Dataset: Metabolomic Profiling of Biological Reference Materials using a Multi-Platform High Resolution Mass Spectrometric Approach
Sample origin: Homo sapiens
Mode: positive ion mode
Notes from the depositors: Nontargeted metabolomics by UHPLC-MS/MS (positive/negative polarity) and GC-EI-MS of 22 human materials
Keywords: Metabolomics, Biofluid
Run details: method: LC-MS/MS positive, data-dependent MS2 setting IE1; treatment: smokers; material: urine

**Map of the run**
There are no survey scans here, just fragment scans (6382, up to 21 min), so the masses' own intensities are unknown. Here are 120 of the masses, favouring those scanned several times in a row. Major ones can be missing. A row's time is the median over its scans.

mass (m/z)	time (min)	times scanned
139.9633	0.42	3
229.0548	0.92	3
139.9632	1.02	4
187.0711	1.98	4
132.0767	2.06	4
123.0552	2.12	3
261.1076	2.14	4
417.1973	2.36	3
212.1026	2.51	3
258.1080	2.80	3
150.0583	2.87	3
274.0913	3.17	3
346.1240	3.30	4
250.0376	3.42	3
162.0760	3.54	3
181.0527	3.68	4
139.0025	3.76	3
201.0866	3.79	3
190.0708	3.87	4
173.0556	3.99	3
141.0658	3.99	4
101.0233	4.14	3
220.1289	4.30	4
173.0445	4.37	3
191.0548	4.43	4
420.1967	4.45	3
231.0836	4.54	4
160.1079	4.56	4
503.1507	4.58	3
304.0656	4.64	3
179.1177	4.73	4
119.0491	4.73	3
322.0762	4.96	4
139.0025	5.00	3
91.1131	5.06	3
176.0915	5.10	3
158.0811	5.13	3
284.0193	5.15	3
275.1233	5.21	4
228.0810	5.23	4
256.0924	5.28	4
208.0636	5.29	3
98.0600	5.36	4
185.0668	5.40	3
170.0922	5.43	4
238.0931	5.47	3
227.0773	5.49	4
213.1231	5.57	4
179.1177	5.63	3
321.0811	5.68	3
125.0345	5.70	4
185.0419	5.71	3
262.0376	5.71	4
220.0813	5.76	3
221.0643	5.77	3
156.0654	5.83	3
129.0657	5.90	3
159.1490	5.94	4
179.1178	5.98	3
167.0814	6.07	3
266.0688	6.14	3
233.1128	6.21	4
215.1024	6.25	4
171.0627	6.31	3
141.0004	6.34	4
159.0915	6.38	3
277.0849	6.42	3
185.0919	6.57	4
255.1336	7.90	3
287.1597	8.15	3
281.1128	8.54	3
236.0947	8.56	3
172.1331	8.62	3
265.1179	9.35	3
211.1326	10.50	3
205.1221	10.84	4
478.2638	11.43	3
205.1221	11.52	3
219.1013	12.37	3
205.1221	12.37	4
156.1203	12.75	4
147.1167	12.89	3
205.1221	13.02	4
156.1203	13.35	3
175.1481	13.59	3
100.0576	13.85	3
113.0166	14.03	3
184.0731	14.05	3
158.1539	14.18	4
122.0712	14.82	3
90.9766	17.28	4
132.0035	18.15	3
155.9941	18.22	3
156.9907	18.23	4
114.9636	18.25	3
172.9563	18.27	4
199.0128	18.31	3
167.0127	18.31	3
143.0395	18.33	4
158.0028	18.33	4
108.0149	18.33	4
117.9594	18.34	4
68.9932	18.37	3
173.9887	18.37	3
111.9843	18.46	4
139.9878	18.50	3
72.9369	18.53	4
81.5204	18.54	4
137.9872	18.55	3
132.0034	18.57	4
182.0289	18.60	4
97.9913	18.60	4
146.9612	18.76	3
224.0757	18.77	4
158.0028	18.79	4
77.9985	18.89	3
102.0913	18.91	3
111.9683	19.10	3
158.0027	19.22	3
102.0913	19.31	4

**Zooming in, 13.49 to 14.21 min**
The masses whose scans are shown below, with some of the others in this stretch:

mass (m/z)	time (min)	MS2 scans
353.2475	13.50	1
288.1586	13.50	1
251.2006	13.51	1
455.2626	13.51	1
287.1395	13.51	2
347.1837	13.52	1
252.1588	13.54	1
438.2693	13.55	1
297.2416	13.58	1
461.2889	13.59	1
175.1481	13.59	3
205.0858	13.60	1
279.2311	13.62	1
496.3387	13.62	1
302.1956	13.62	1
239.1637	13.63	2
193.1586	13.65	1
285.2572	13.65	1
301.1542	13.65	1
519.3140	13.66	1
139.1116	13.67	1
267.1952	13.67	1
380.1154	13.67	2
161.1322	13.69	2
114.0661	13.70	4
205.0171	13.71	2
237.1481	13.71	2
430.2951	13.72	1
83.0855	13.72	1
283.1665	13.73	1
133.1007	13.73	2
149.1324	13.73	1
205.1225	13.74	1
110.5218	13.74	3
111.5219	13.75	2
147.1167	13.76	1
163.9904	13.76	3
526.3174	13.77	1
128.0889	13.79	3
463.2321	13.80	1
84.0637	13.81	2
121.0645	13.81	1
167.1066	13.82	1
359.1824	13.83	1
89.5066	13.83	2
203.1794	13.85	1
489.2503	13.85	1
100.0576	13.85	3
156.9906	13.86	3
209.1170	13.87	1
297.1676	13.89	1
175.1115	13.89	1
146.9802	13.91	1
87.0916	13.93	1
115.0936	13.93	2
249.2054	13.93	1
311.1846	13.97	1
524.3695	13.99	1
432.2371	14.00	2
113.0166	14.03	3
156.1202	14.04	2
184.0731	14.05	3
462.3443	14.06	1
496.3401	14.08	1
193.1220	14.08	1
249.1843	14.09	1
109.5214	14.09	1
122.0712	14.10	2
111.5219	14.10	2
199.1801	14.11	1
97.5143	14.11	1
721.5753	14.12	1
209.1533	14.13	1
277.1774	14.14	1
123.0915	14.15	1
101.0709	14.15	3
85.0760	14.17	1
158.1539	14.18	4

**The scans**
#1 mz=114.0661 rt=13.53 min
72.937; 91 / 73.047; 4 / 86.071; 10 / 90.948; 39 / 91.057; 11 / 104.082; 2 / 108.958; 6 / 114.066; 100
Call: Best ion formula, uncertain: C4H8N3O+. The call may need more than this one scan. Much of the strong signal is not assigned to this ion.

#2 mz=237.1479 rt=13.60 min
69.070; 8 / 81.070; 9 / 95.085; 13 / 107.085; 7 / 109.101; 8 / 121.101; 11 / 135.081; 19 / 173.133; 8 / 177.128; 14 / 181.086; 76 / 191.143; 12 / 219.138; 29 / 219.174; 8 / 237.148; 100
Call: The ion is C14H21O3+.
Peak formulas, by exact mass:
  69.070 C5H9+
  81.070 C6H9+
  95.085 C7H11+
  107.085 C8H11+
  109.101 C8H13+
  121.101 C9H13+
  135.081 C9H11O+
  173.133 C13H17+ (CH2O2 + H2O lost)
  177.128 C12H17O+ (C2H4O2 lost)
  181.086 C10H13O3+ (C4H8 lost)
  191.143 C13H19O+ (CH2O2 lost)
  219.138 C14H19O2+ (H2O lost)
  237.148 precursor

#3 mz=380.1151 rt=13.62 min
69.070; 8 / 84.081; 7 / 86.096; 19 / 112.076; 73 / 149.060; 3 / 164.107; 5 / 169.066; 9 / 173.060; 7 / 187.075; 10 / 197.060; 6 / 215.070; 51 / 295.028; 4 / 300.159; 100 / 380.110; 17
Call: Likely formula C18H21NO6S ([M+H]+, ion C18H22NO6S+).
Structure candidates for C18H21NO6S [M+H]+, most likely first:
  O=C(C=CC=CC=Cc1ccc(OS(=O)(=O)O)c(O)c1)N1CCCCC1 (in silico): 5%
  O=C(C=CC=CC=Cc1ccc(O)c(OS(=O)(=O)O)c1)N1CCCCC1 (in silico): 5%
  something else: 90%
Peak formulas, by exact mass:
  69.070 C5H9+
  84.081 C5H10N+
  86.096 C5H12N+
  112.076 C6H10NO+
  164.107 C10H14NO+
  169.066 C12H9O+
  173.060 C11H9O2+
  187.075 C12H11O2+
  197.060 C13H9O2+
  215.070 C13H11O3+
  300.159 C18H22NO3+ (SO3 lost)

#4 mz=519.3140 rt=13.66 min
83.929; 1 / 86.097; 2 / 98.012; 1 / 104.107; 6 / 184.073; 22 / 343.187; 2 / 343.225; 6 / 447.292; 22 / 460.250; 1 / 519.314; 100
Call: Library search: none. No confident formula. Fragments with one fitting formula: 104.107 C5H14NO+, 86.097 C5H12N+. Commonly read as 104.107 (choline), though other structures fit.

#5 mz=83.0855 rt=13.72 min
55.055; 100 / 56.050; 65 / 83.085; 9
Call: The ion is C6H11+. This scan alone may not settle the call.
Peak formulas, by exact mass:
  55.055 C4H7+ (C2H4 lost)
  83.085 precursor

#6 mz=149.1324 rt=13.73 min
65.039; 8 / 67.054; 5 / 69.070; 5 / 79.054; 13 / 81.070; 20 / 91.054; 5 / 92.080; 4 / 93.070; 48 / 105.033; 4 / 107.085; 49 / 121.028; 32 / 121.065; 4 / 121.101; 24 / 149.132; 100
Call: The ion is C11H17+.
Peak formulas, by exact mass:
  65.039 C5H5+ (C6H12 lost)
  67.054 C5H7+ (C6H10 lost)
  69.070 C5H9+ (C6H8 lost)
  79.054 C6H7+ (C5H10 lost)
  81.070 C6H9+ (C5H8 lost)
  91.054 C7H7+ (C4H10 lost)
  93.070 C7H9+ (C4H8 lost)
  107.085 C8H11+ (C3H6 lost)
  121.101 C9H13+ (C2H4 lost)
  149.132 precursor

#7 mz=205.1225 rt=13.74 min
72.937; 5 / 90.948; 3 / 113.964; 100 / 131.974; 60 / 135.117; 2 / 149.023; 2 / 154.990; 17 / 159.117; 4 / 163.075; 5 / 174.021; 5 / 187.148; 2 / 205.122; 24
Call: Likely inorganic or metal-containing ion.

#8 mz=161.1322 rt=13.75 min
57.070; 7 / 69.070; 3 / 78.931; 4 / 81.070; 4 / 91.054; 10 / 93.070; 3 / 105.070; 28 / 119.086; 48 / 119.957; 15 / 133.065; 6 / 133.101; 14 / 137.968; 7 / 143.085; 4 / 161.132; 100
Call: The ion is C12H17+.
Structure candidates for C12H18O [M+H-H2O]+, most likely first:
  CC1(C)C2CC=C(C3(O)CC3)C1C2: 6%
  2-ethenyl-6-ethylidenebicyclo[2.2.2]octan-2-ol, C=CC1(O)CC2CCC1C(=CC)C2: 6%
  something else: 88%
Peak formulas, by exact mass:
  57.070 C4H9+
  69.070 C5H9+ (C7H8 lost)
  81.070 C6H9+ (C6H8 lost)
  91.054 C7H7+ (C5H10 lost)
  93.070 C7H9+ (C5H8 lost)
  105.070 C8H9+ (C4H8 lost)
  119.086 C9H11+ (C3H6 lost)
  133.101 C10H13+ (C2H4 lost)
  161.132 precursor

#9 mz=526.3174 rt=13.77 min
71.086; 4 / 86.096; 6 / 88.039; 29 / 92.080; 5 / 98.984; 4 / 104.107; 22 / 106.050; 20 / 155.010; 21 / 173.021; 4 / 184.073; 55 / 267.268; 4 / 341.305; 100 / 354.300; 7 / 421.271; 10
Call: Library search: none. No confident formula. Fragments with one fitting formula: 106.050 C3H8NO3+, 104.107 C5H14NO+, 88.039 C3H6NO2+, 86.096 C5H12N+. Commonly read as 104.107 (choline), though other structures fit.

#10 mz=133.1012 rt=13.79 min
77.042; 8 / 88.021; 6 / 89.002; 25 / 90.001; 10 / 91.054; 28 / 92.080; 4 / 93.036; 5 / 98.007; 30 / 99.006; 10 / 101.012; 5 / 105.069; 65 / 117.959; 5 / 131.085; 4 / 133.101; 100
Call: The ion is C10H13+.
Peak formulas, by exact mass:
  91.054 C7H7+ (C3H6 lost)
  105.069 C8H9+ (C2H4 lost)
  133.101 precursor

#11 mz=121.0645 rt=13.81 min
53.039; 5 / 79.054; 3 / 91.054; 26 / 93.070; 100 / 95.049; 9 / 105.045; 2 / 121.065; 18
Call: The ion is C8H9O+. Likely class: Benzene and substituted derivatives.
Peak formulas, by exact mass:
  53.039 C4H5+ (C4H4O lost)
  91.054 C7H7+ (CH2O lost)
  93.070 C7H9+ (CO lost)
  95.049 C6H7O+ (C2H2 lost)
  121.065 precursor

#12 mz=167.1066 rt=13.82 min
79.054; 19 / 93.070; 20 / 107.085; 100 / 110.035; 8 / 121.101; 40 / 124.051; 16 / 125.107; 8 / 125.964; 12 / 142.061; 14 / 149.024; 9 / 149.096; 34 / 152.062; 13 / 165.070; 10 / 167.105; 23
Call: The ion is C10H15O2+.
Structure candidates for C10H14O2 [M+H]+, most likely first:
  C=C(C)C1CC(=O)C2(C)OC2C1: 12%
  Oxocamphor, CC1(C)C2CCC1(C=O)C(=O)C2: 7%
  something else: 81%
Peak formulas, by exact mass:
  79.054 C6H7+ (C4H8O2 lost)
  93.070 C7H9+ (C3H6O2 lost)
  107.085 C8H11+ (C2H4O2 lost)
  121.101 C9H13+ (CH2O2 lost)
  149.096 C10H13O+ (H2O lost)
  167.105 precursor

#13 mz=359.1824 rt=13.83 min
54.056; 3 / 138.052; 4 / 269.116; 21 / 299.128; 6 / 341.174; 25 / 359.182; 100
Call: Best ion formula, uncertain: C19H28NaO5+.

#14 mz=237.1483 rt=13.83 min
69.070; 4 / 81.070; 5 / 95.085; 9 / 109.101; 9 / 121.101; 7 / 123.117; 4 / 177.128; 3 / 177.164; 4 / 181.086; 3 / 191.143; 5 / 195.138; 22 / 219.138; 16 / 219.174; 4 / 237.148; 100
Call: The ion is C14H21O3+.
Peak formulas, by exact mass:
  69.070 C5H9+
  81.070 C6H9+
  95.085 C7H11+
  109.101 C8H13+
  121.101 C9H13+
  123.117 C9H15+
  177.128 C12H17O+ (C2H4O2 lost)
  181.086 C10H13O3+ (C4H8 lost)
  191.143 C13H19O+ (CH2O2 lost)
  195.138 C12H19O2+ (C2H2O lost)
  219.138 C14H19O2+ (H2O lost)
  237.148 precursor

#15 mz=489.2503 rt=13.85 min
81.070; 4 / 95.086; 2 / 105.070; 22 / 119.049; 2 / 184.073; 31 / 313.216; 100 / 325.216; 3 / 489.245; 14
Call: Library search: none. Tentative formulas, best first: C26H38N2O5P+, score 0.11. Fragments with one fitting formula: 105.070 C8H9+.

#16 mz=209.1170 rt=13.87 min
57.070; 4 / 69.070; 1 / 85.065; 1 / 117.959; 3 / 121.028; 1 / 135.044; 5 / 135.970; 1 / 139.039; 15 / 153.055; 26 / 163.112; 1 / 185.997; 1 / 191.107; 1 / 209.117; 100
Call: The ion is C12H17O3+.
Peak formulas, by exact mass:
  57.070 C4H9+
  135.044 C8H7O2+ (C4H10O lost)
  139.039 C7H7O3+ (C5H10 lost)
  153.055 C8H9O3+ (C4H8 lost)
  209.117 precursor

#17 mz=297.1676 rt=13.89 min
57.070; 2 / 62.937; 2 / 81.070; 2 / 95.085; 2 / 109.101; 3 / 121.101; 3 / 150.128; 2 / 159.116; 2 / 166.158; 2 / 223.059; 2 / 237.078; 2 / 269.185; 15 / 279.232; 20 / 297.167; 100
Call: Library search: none. No confident formula. Fragments with one fitting formula: 150.128 C10H16N+, 121.101 C9H13+, 109.101 C8H13+, 95.085 C7H11+, 81.070 C6H9+, 57.070 C4H9+.

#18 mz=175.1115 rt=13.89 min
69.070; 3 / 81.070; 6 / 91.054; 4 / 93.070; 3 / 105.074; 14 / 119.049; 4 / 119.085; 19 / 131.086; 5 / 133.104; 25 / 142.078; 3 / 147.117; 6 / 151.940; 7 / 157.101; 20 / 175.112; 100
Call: The ion is C12H15O+.
Peak formulas, by exact mass:
  69.070 C5H9+
  81.070 C6H9+ (C6H6O lost)
  91.054 C7H7+ (C5H8O lost)
  93.070 C7H9+ (C5H6O lost)
  119.049 C8H7O+ (C4H8 lost)
  119.085 C9H11+ (C3H4O lost)
  131.086 C10H11+ (C2H4O lost)
  142.078 C11H10+•
  147.117 C11H15+ (CO lost)
  157.101 C12H13+ (H2O lost)
  175.112 precursor

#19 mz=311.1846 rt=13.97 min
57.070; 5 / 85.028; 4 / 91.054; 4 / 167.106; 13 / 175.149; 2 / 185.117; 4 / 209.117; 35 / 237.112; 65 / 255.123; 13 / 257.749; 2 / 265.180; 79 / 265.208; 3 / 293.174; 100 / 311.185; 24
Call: The ion is C17H27O5+.
Peak formulas, by exact mass:
  57.070 C4H9+
  167.106 C10H15O2+
  185.117 C10H17O3+
  209.117 C12H17O3+
  237.112 C13H17O4+ (C4H10O lost)
  255.123 C13H19O5+ (C4H8 lost)
  265.180 C16H25O3+ (CH2O2 lost)
  293.174 C17H25O4+ (H2O lost)
  311.185 precursor

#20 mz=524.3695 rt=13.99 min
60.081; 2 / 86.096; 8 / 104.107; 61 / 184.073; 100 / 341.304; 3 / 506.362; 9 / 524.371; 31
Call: Fragments are those of a lysophosphatidylcholine. Mass fits LPC 18:0, C26H54NO7P, as [M+H]+.
Peak formulas, by exact mass:
  86.096 C5H12N+
  104.107 C5H14NO+
  184.073 C5H15NO4P+
  524.371 precursor

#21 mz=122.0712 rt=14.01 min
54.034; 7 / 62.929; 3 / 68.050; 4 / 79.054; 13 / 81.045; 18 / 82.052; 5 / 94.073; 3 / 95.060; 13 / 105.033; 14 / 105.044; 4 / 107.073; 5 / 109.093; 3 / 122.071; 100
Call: The ion is C6H8N3+.
Peak formulas, by exact mass:
  54.034 C3H4N+ (C3H4N2 lost)
  68.050 C4H6N+ (C2H2N2 lost)
  81.045 C4H5N2+ (C2H3N lost)
  95.060 C5H7N2+ (HCN lost)
  105.044 C6H5N2+ (NH3 lost)
  122.071 precursor

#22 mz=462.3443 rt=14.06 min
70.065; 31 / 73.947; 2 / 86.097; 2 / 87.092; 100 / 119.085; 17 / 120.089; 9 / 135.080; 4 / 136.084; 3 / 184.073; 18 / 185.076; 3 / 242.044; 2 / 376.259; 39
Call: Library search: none. No confident formula. Fragments with one fitting formula: 119.085 C9H11+, 87.092 C4H11N2+, 70.065 C4H8N+. Commonly read as 70.065 (proline immonium), though other structures fit.

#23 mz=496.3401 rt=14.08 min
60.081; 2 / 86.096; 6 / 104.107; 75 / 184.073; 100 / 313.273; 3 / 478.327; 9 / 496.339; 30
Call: [M+H]+ of LPC 16:0, C24H50NO7P (rule-based lipid annotation). The spectrum gives chain length, not branching or attachment site.
Peak formulas, by exact mass:
  86.096 C5H12N+
  104.107 C5H14NO+
  184.073 C5H15NO4P+
  478.327 C24H49NO6P+ (H2O lost)
  496.339 precursor

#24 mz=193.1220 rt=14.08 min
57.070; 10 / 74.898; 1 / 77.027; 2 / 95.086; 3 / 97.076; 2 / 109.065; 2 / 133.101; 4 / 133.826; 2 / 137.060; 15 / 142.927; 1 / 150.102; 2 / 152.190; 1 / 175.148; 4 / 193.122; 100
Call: The ion is C12H17O2+.
Structure candidates for C12H16O2 [M+H]+, most likely first:
  7-butoxy-2,3-dihydro-1-benzofuran, CCCCOc1cccc2c1OCC2: 5%
  5-butyl-2,3-dihydro-1,4-benzodioxine, CCCCc1cccc2c1OCCO2: 5%
  something else: 90%
Peak formulas, by exact mass:
  57.070 C4H9+
  95.086 C7H11+ (C5H6O2 lost)
  109.065 C7H9O+ (C5H8O lost)
  133.101 C10H13+ (C2H4O2 lost)
  137.060 C8H9O2+ (C4H8 lost)
  193.122 precursor

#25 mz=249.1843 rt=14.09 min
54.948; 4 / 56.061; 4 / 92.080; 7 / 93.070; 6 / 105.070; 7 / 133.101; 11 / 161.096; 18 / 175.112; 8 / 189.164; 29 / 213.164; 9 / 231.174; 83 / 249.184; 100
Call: Likely formula C16H24O2 ([M+H]+, ion C16H25O2+).
Structure candidates for C16H24O2 [M+H]+, most likely first:
  CC1=C2CC3CC(CO)C(C)C2(CC1=O)C3(C)C: 12%
  CCCC1CCC2=C(CCC3(C)C2=CCC3O)O1: 8%
  CC1(C)CCCC2(C)C1=CC(=O)C1(C)OCCC21: 4%
  something else: 76%
Peak formulas, by exact mass:
  93.070 C7H9+
  105.070 C8H9+
  133.101 C10H13+
  161.096 C11H13O+ (C5H12O lost)
  175.112 C12H15O+ (C4H10O lost)
  189.164 C14H21+ (C2H4O2 lost)
  213.164 C16H21+ (2 H2O lost)
  231.174 C16H23O+ (H2O lost)
  249.184 precursor

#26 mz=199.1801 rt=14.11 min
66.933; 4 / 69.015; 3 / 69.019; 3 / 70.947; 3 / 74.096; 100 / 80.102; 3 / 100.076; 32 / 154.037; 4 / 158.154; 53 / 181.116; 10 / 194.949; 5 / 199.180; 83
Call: The ion is C11H23N2O+. Likely class: Organic carbonic acids and derivatives.
Peak formulas, by exact mass:
  74.096 C4H12N+
  100.076 C5H10NO+ (C6H13N lost)
  158.154 C9H20NO+ (C2H3N lost)
  199.180 precursor

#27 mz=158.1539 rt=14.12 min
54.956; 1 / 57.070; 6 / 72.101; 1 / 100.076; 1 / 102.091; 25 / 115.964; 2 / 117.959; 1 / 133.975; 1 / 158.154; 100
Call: The ion is C9H20NO+. Possibly formed in the source.
Peak formulas, by exact mass:
  57.070 C4H9+
  100.076 C5H10NO+ (C4H10 lost)
  102.091 C5H12NO+ (C4H8 lost)
  158.154 precursor

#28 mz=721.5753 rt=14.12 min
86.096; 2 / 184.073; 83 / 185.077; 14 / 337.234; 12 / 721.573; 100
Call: Tentatively the lipid SM 34:1;O3 (C39H79N2O7P, [M+H]+). What was isolated is the M+2 isotope of that ion.

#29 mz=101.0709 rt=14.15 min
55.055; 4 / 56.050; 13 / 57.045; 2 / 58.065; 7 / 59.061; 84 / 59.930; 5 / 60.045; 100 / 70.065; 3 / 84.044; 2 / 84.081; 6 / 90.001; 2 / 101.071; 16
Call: Best ion formula, uncertain: C4H9N2O+.
Peak formulas, by exact mass:
  56.050 C3H6N+ (CH3NO lost)
  58.065 C3H8N+ (HNCO lost)
  59.061 C2H7N2+ (C2H2O lost)
  60.045 C2H6NO+ (C2H3N lost)
  101.071 precursor

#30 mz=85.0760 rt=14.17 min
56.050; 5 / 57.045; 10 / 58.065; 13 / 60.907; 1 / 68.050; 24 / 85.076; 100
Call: The ion is C4H9N2+.
Structure candidates for C4H8N2 [M+H]+, most likely first:
  4-aminobutanenitrile, N#CCCCN: 11%
  2-methylpropane-1,3-diimine, CC(C=N)C=N: 4%
  something else: 85%
Peak formulas, by exact mass:
  56.050 C3H6N+ (CH3N lost)
  57.045 C2H5N2+ (C2H4 lost)
  58.065 C3H8N+ (HCN lost)
  68.050 C4H6N+ (NH3 lost)
  85.076 precursor

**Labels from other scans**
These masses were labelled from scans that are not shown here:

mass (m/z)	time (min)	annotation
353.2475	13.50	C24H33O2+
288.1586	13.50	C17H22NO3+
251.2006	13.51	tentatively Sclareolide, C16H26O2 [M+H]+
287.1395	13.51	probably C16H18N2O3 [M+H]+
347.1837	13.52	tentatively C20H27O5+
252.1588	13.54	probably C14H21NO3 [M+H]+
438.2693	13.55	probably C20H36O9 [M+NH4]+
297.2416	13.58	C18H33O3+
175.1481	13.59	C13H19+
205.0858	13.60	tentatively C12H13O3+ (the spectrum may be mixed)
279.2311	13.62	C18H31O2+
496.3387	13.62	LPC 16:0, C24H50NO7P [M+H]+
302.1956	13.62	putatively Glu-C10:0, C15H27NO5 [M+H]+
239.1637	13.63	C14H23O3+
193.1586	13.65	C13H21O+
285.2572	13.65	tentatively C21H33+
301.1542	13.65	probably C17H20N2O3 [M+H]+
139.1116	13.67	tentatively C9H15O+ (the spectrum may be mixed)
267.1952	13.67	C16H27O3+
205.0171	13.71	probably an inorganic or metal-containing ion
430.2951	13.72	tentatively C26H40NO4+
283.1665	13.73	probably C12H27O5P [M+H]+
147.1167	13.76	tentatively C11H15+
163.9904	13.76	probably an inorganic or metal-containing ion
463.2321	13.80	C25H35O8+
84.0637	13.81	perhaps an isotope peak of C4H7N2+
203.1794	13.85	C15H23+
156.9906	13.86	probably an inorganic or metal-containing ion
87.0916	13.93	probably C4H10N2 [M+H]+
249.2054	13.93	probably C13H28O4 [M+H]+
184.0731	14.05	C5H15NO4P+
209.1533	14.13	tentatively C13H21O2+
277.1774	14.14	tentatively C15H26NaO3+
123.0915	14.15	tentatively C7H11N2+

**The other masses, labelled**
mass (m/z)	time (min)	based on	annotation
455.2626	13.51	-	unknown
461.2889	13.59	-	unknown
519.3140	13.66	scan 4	unknown
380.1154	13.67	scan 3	probably C18H21NO6S [M+H]+
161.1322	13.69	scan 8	C12H17+
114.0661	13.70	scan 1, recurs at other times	tentatively C4H8N3O+ (the spectrum may be mixed) (perhaps background, or a peak's tail)
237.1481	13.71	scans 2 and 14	C14H21O3+
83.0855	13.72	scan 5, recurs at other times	probably C6H11+ (perhaps background, or a peak's tail)
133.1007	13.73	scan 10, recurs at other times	C10H13+ (perhaps background, or a peak's tail)
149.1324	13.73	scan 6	C11H17+
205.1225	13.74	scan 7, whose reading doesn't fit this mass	unknown
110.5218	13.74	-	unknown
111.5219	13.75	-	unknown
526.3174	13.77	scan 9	unknown
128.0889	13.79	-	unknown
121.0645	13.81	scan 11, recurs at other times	C8H9O+ (perhaps background, or a peak's tail)
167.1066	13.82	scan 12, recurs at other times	C10H15O2+ (perhaps background, or a peak's tail)
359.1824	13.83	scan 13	tentatively C19H28NaO5+
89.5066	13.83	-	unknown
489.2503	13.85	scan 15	unknown
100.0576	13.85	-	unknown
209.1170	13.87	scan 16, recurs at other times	C12H17O3+ (perhaps background, or a peak's tail)
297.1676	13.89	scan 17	unknown
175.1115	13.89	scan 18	C12H15O+
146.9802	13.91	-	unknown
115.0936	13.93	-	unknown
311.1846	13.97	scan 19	C17H27O5+
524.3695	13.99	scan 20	LPC 18:0, C26H54NO7P [M+H]+
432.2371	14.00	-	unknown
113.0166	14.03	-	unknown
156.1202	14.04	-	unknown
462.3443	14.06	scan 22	unknown
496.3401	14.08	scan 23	LPC 16:0, C24H50NO7P [M+H]+
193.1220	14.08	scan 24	C12H17O2+
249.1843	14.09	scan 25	probably C16H24O2 [M+H]+
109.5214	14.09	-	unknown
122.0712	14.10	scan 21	C6H8N3+
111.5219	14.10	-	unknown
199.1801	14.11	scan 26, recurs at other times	C11H23N2O+ (perhaps background, or a peak's tail)
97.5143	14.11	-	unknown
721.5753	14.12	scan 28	perhaps an isotope peak of C39H80N2O7P+
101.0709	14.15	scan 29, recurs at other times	tentatively C4H9N2O+ (perhaps background, or a peak's tail)
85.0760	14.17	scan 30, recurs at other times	C4H9N2+ (perhaps background, or a peak's tail)
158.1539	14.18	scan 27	C9H20NO+